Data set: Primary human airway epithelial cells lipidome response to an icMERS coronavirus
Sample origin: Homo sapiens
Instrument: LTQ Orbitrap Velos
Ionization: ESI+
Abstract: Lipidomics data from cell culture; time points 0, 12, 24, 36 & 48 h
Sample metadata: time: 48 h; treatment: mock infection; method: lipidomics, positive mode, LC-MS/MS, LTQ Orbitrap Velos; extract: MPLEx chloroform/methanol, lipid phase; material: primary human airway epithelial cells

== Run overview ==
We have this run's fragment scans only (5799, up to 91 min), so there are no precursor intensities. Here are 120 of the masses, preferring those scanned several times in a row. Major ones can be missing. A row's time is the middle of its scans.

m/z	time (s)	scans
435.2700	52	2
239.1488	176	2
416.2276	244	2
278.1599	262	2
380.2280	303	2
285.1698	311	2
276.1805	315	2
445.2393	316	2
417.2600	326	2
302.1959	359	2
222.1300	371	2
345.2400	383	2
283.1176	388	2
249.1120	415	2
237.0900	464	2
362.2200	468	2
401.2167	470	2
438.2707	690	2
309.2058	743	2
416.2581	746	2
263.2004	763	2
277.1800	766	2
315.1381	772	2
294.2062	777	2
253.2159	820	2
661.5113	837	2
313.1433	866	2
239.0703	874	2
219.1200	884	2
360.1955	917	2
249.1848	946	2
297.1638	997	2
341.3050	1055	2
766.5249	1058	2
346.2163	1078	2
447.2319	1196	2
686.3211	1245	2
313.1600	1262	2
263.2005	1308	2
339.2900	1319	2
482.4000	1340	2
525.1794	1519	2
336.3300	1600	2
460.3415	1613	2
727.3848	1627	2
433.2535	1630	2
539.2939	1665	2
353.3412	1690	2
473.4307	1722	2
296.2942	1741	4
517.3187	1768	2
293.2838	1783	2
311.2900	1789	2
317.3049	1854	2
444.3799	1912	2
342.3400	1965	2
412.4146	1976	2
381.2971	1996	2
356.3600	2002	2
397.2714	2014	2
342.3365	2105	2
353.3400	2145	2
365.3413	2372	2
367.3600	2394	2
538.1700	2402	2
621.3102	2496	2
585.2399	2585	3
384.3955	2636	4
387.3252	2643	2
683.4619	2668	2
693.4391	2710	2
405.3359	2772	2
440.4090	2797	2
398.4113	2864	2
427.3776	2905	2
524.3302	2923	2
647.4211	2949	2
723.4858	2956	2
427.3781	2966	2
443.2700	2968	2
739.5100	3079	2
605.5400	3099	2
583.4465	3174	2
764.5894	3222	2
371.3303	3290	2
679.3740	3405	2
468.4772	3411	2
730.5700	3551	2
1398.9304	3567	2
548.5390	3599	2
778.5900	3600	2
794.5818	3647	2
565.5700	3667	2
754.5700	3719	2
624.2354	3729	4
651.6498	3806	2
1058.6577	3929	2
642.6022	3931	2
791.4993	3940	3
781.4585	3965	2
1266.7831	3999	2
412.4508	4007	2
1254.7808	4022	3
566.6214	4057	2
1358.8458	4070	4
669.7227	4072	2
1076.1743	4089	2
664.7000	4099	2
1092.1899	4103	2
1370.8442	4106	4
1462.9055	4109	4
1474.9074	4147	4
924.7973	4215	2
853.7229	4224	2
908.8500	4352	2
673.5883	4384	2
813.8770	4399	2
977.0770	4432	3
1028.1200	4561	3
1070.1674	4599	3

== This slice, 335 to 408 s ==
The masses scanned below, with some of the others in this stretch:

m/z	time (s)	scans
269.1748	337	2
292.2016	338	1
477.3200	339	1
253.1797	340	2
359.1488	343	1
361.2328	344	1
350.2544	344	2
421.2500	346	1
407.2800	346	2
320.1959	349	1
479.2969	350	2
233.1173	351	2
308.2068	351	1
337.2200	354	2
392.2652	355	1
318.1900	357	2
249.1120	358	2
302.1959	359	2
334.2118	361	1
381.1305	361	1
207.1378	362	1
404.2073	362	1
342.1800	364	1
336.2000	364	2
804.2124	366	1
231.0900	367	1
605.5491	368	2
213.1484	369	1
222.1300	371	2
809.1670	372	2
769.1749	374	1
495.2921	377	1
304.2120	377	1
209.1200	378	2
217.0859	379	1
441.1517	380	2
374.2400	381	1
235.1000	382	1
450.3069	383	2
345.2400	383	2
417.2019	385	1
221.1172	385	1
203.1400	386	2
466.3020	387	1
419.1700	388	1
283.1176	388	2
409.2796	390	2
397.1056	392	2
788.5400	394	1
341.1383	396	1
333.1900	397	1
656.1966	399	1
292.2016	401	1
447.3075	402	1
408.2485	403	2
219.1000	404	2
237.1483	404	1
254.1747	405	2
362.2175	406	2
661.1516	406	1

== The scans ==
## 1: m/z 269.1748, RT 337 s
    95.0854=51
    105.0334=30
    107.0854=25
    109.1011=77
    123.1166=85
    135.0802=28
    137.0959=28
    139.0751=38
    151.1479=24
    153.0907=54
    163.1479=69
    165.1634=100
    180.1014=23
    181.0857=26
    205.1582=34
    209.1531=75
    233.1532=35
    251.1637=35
The ion is C15H25O4+. Confidence 0.99.
Peaks: 95.0854 C7H11+; 105.0334 C7H5O+; 107.0854 C8H11+; 109.1011 C8H13+; 123.1166 C9H15+; 135.0802 C9H11O+; 137.0959 C9H13O+; 139.0751 C8H11O2+; 151.1479 C11H19+; 153.0907 C9H13O2+; 163.1479 C12H19+; 165.1634 C12H21+; 181.0857 C10H13O3+; 205.1582 C14H21O+; 209.1531 C13H21O2+; 233.1532 C15H21O2+; 251.1637 C15H23O3+

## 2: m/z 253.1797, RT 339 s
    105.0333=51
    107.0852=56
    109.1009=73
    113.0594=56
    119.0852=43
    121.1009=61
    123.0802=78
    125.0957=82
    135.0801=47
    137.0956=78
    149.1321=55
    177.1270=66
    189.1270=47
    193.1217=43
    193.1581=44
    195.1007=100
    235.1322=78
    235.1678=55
Ion C15H25O3+, likely [M+H]+ of C15H24O3; structure open. Confidence 0.91.
Peaks: 105.0333 C7H5O+; 107.0852 C8H11+; 109.1009 C8H13+; 113.0594 C6H9O2+; 119.0852 C9H11+; 121.1009 C9H13+; 123.0802 C8H11O+; 125.0957 C8H13O+; 135.0801 C9H11O+; 137.0956 C9H13O+; 149.1321 C11H17+; 177.1270 C12H17O+; 189.1270 C13H17O+; 193.1217 C12H17O2+; 193.1581 C13H21O+; 195.1007 C11H15O3+; 235.1678 C15H23O2+
Structure candidates for C15H24O3 [M+H]+, most likely first: tricinonoic acid, C=C(C=CC(CCC(C)=O)C(C)C)CCC(=O)O (13%); 7-methylidene-10-oxo-4-propan-2-ylundec-5-enoic acid, C=C(C=CC(CCC(=O)O)C(C)C)CCC(C)=O (4%); other (83%)

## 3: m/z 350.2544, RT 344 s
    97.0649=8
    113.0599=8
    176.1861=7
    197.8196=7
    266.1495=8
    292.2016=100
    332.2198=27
By mass alone: 113.0599 C6H9O2+, 97.0649 C6H9O+. No formula scored well. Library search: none.

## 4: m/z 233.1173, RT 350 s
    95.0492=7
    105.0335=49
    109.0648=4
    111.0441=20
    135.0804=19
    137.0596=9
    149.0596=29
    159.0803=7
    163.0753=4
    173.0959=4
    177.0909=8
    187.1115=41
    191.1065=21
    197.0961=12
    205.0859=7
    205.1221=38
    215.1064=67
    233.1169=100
The ion is C14H17O3+. Confidence 0.99.
Peaks: 95.0492 C6H7O+; 105.0335 C7H5O+; 109.0648 C7H9O+; 111.0441 C6H7O2+; 135.0804 C9H11O+; 137.0596 C8H9O2+; 149.0596 C9H9O2+; 159.0803 C11H11O+; 163.0753 C10H11O2+; 173.0959 C12H13O+; 177.0909 C11H13O2+; 187.1115 C13H15O+; 191.1065 C12H15O2+; 197.0961 C14H13O+; 205.0859 C12H13O3+; 205.1221 C13H17O2+; 215.1064 C14H15O2+; 233.1169 precursor

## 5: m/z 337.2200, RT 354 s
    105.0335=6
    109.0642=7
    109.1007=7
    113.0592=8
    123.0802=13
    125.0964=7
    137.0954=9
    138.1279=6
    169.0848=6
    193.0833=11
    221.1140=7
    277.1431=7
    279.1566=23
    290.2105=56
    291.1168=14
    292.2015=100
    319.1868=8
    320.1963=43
By mass alone: 138.1279 C9H16N+, 125.0964 C8H13O+, 109.1007 C8H13+. No formula scored well. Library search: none.

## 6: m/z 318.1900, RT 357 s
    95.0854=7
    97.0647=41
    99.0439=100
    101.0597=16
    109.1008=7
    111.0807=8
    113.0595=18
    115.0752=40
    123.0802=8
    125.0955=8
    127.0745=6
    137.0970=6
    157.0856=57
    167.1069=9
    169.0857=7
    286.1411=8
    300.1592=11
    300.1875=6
Candidate ion formulas, none certain: C15H28NO6+ 0.89. Assuming C15H28NO6+: assigned product ions: 169.0857 C9H13O3+, 167.1069 C10H15O2+, 157.0856 C8H13O3+, 127.0745 C7H11O2+, 125.0955 C8H13O+, 123.0802 C8H11O+, 115.0752 C6H11O2+, 113.0595 C6H9O2+, 111.0807 C7H11O+, 109.1008 C8H13+, 101.0597 C5H9O2+, 99.0439 C5H7O2+, 97.0647 C6H9O+, 95.0854 C7H11+. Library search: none.

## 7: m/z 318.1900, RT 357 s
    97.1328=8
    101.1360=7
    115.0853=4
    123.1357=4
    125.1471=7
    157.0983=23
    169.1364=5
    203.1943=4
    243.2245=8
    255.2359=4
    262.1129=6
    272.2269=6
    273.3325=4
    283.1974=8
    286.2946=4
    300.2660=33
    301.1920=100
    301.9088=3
The ion is C15H28NO6+. This scan alone may not settle the call. Some main peaks are unassigned, so the spectrum may be mixed.

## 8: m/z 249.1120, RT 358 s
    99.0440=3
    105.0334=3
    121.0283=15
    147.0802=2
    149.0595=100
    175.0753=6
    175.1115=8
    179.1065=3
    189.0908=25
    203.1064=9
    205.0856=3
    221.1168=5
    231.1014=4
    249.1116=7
The ion is C14H17O4+. Confidence 1.00.
Peaks: 121.0283 C7H5O2+; 149.0595 C9H9O2+; 175.0753 C11H11O2+; 175.1115 C12H15O+; 189.0908 C12H13O2+; 203.1064 C13H15O2+; 221.1168 C13H17O3+; 231.1014 C14H15O3+; 249.1116 precursor

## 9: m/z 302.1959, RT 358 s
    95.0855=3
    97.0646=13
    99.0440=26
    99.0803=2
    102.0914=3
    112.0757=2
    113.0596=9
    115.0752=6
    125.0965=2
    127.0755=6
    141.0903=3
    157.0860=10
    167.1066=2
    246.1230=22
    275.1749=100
By mass alone: 157.0860 C8H13O3+, 127.0755 C7H11O2+, 113.0596 C6H9O2+, 99.0440 C5H7O2+. No formula scored well. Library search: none.

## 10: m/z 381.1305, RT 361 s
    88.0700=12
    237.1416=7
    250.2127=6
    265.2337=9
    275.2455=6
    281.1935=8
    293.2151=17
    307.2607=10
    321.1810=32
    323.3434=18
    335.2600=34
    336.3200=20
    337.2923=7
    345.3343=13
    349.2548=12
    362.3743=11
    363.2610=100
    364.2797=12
Ion formula probably C20H22NaO6+. Some main peaks are unassigned, so the spectrum may be mixed.

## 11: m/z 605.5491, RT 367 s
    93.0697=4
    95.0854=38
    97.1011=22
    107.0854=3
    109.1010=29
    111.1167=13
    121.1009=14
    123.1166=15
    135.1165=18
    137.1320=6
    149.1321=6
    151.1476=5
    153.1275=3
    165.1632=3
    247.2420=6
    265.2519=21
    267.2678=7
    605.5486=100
The ion is C39H73O4+. Confidence 1.00. Likely class: Glycerolipids.
Peaks: 93.0697 C7H9+; 95.0854 C7H11+; 97.1011 C7H13+; 107.0854 C8H11+; 109.1010 C8H13+; 111.1167 C8H15+; 121.1009 C9H13+; 123.1166 C9H15+; 135.1165 C10H15+; 137.1320 C10H17+; 149.1321 C11H17+; 151.1476 C11H19+; 153.1275 C10H17O+; 165.1632 C12H21+; 247.2420 C18H31+; 265.2519 C18H33O+; 267.2678 C18H35O+; 605.5486 precursor

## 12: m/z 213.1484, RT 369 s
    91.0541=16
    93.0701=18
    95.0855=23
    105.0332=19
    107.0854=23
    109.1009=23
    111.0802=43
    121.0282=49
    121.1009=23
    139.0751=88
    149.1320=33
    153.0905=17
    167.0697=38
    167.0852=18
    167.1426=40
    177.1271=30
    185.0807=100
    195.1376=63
The ion is C12H21O3+. Confidence 0.99.
Peaks: 91.0541 C7H7+; 93.0701 C7H9+; 95.0855 C7H11+; 105.0332 C7H5O+; 107.0854 C8H11+; 109.1009 C8H13+; 111.0802 C7H11O+; 121.1009 C9H13+; 139.0751 C8H11O2+; 149.1320 C11H17+; 153.0905 C9H13O2+; 167.1426 C11H19O+; 177.1271 C12H17O+; 195.1376 C12H19O2+

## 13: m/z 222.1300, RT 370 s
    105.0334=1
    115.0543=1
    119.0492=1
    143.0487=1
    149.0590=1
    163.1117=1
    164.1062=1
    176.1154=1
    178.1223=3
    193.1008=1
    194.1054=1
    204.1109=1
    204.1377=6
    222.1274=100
No formula scored well. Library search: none.

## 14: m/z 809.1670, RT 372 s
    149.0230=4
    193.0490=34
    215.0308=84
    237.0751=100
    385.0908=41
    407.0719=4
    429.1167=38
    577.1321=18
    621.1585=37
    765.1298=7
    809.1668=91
Ion C40H34NaO17+, likely [M+Na]+ of C40H34O17; structure open. Confidence 0.98. Likely class: Carboxylic acids and derivatives.
Peaks: 149.0230 C8H5O3+; 193.0490 C10H9O4+; 215.0308 C10H8NaO4+; 237.0751 C12H13O5+; 809.1668 precursor
Structure candidates for C40H34O17 [M+Na]+, most likely first: O=C(O)c1ccc(C(=O)OCCOC(=O)c2ccc(C(=O)OCCOC(=O)c3ccc(C(=O)OCCOC(=O)c4ccc(C(=O)OCCO)cc4)cc3)cc2)cc1 (41%); O=C(O)c1ccccc1C(=O)OCCOC(=O)c1ccccc1C(=O)OCCOC(=O)c1ccccc1C(=O)OCCOC(=O)c1ccccc1C(=O)OCCO (in silico) (5%); other (54%)

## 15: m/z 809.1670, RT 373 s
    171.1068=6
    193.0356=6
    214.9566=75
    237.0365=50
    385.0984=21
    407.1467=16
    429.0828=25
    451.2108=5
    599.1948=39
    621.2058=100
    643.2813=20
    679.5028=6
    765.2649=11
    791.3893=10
The ion is C40H34NaO17+. This scan alone may not settle the call.

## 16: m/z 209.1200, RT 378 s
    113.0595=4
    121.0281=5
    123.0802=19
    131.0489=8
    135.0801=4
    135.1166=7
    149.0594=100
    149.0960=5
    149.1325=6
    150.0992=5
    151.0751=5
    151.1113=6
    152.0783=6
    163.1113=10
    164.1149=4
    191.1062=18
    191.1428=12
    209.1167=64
No formula scored well. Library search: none.

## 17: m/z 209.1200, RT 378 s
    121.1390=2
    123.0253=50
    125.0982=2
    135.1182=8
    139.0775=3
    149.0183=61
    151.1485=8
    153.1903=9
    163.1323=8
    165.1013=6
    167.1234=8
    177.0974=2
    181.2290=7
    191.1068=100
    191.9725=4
By mass alone: 163.1323 C8H19O3+. No formula scored well. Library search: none.

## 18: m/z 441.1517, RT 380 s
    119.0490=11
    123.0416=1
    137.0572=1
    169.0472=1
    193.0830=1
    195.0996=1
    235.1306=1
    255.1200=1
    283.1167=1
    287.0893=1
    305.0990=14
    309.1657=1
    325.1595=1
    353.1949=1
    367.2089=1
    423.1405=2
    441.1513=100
Ion C22H26NaO8+, likely [M+Na]+ of C22H26O8; structure open. Confidence 0.93. Likely class: Benzene and substituted derivatives.
Peaks: 119.0490 C8H7O+; 123.0416 C5H8NaO2+; 169.0472 C6H10NaO4+; 193.0830 C9H14NaO3+; 195.0996 C9H16NaO3+; 235.1306 C12H20NaO3+; 255.1200 C11H20NaO5+; 283.1167 C14H19O6+; 287.0893 C14H16NaO5+; 305.0990 C14H18NaO6+; 423.1405 C22H24NaO7+; 441.1513 precursor
Structure candidates for C22H26O8 [M+Na]+, most likely first: Cc1ccc(C(=O)OCC(O)C(O)C(O)C(O)COC(=O)c2ccc(C)cc2)cc1 (in silico) (13%); O=C(Cc1ccccc1)OCC(O)C(O)C(O)C(O)COC(=O)Cc1ccccc1 (3%); other (84%)

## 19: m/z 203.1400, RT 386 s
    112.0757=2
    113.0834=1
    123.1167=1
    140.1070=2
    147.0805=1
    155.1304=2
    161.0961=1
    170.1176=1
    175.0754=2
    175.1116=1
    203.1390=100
Ion formula probably C9H19N2O3+. This scan alone may not settle the call.

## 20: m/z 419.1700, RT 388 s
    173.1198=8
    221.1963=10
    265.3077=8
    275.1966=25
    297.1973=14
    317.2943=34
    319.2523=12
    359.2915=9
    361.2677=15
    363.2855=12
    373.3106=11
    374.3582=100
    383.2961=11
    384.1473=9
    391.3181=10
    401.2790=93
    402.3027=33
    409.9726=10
Ion formula probably C22H27O8+. This ion alone may not settle the call. Some main peaks are unassigned, so the spectrum may be mixed.

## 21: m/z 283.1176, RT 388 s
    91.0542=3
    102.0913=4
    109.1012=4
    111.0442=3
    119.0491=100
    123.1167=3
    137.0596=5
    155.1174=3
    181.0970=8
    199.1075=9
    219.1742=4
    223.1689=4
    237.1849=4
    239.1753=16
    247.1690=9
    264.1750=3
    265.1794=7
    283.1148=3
Ion C14H19O6+, likely [M+H]+ of C14H18O6; structure open. Confidence 0.80.
Peaks: 109.1012 C8H13+; 119.0491 C8H7O+; 137.0596 C8H9O2+; 283.1148 precursor

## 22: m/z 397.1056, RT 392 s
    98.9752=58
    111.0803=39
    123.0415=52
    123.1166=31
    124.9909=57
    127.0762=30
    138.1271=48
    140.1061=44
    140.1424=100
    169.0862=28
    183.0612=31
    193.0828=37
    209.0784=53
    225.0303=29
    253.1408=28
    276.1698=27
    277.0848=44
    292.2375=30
By mass alone: 140.1424 C9H18N+, 138.1271 C9H16N+, 123.1166 C9H15+. No formula scored well. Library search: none.

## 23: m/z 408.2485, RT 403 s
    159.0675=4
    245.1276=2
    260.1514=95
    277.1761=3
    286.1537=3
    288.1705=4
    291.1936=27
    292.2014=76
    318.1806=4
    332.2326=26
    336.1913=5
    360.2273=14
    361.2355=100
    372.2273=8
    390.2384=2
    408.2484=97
Candidate ion formulas, none certain: C21H34N3O5+ 0.84. If right, neutral C21H33N3O5, [M+H]+. Assuming C21H34N3O5+: assigned ions: 372.2273 C21H30N3O3+, 360.2273 C20H30N3O3+, 336.1913 C17H26N3O4+, 332.2326 C19H30N3O2+, 292.2014 C16H26N3O2+. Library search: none.

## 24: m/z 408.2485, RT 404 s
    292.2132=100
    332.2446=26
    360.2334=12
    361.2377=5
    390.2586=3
Candidate ion formulas, none certain: C21H34N3O5+ 0.10. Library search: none.

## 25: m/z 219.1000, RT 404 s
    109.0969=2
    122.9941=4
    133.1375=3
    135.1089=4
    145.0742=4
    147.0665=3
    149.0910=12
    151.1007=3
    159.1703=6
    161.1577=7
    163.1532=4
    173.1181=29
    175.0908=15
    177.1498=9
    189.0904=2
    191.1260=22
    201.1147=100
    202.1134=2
The ion is C13H15O3+. This scan alone may not settle the call. Some main peaks are unassigned, so the spectrum may be mixed.

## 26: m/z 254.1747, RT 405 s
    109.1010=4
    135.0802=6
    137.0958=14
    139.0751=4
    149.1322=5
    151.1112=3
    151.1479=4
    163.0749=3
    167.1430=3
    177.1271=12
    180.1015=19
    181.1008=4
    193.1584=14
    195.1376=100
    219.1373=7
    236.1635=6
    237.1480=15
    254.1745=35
The ion is C14H24NO3+. Confidence 0.99.
Peaks: 109.1010 C8H13+; 135.0802 C9H11O+; 137.0958 C9H13O+; 149.1322 C11H17+; 151.1479 C11H19+; 177.1271 C12H17O+; 180.1015 C10H14NO2+; 193.1584 C13H21O+; 195.1376 C12H19O2+; 219.1373 C14H19O2+; 236.1635 C14H22NO2+; 237.1480 C14H21O3+; 254.1745 precursor

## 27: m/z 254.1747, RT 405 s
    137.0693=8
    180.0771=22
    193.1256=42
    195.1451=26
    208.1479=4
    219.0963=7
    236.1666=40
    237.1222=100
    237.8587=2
Ion formula probably C14H24NO3+. Some main peaks are unassigned, so the spectrum may be mixed.

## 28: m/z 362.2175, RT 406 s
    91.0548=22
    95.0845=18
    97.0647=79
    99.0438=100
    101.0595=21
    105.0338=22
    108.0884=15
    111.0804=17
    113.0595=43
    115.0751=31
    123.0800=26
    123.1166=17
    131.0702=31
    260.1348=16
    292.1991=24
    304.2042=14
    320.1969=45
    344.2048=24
The ion is C17H32NO7+. This scan alone may not settle the call. Confidence 0.94.
Peaks: 91.0548 C7H7+; 95.0845 C7H11+; 97.0647 C6H9O+; 99.0438 C5H7O2+; 101.0595 C5H9O2+; 105.0338 C7H5O+; 111.0804 C7H11O+; 113.0595 C6H9O2+; 115.0751 C6H11O2+; 123.0800 C8H11O+; 123.1166 C9H15+; 131.0702 C6H11O3+; 344.2048 C17H30NO6+

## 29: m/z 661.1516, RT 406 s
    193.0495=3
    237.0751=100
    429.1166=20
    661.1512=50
Ion formula probably C32H30NaO14+. Confidence 0.65. Likely class: Benzene and substituted derivatives.
Peaks: 237.0751 C12H13O5+; 661.1512 precursor
Structure candidates for C32H30O14 [M+Na]+, most likely first: O=C(OCCO)c1ccc(C(=O)OCCOC(=O)c2ccc(C(=O)OCCOC(=O)c3ccc(C(=O)OCCO)cc3)cc2)cc1 (13%); other (87%)

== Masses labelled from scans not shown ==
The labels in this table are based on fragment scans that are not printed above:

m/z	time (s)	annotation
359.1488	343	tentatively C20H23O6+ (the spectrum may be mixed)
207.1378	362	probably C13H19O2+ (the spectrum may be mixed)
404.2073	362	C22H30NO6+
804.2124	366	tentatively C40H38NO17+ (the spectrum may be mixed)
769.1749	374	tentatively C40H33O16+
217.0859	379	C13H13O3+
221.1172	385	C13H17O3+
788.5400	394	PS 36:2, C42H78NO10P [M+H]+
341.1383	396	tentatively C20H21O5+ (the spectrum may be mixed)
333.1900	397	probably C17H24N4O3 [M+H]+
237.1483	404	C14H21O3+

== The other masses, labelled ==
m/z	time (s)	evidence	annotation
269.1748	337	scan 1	C15H25O4+
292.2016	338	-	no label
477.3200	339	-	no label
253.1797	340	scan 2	probably C15H24O3 [M+H]+
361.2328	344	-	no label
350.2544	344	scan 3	no label
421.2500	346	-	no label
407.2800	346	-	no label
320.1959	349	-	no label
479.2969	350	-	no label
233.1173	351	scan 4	C14H17O3+
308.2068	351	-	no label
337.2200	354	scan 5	no label
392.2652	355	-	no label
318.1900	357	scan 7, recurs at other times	probably C15H28NO6+ (the spectrum may be mixed) (perhaps background, or a peak's tail)
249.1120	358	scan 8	C14H17O4+
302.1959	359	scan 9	no label
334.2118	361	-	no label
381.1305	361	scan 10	tentatively C20H22NaO6+ (the spectrum may be mixed)
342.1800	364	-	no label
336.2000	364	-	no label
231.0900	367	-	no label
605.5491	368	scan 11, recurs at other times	C39H73O4+ (perhaps background, or a peak's tail)
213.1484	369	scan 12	C12H21O3+
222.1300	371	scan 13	no label
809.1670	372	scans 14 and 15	probably C40H34O17 [M+Na]+
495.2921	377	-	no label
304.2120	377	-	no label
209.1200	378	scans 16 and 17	no label
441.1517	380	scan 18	probably C22H26O8 [M+Na]+
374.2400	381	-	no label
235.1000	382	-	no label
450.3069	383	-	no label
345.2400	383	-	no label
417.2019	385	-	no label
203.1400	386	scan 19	tentatively C9H19N2O3+
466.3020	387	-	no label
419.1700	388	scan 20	tentatively C22H27O8+ (the spectrum may be mixed)
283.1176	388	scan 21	probably C14H18O6 [M+H]+
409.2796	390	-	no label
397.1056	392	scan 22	no label
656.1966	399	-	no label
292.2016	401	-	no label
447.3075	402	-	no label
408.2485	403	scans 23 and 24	no label
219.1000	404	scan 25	probably C13H15O3+ (the spectrum may be mixed)
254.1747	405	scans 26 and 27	C14H24NO3+
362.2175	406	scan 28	probably C17H32NO7+
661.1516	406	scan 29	tentatively C32H30NaO14+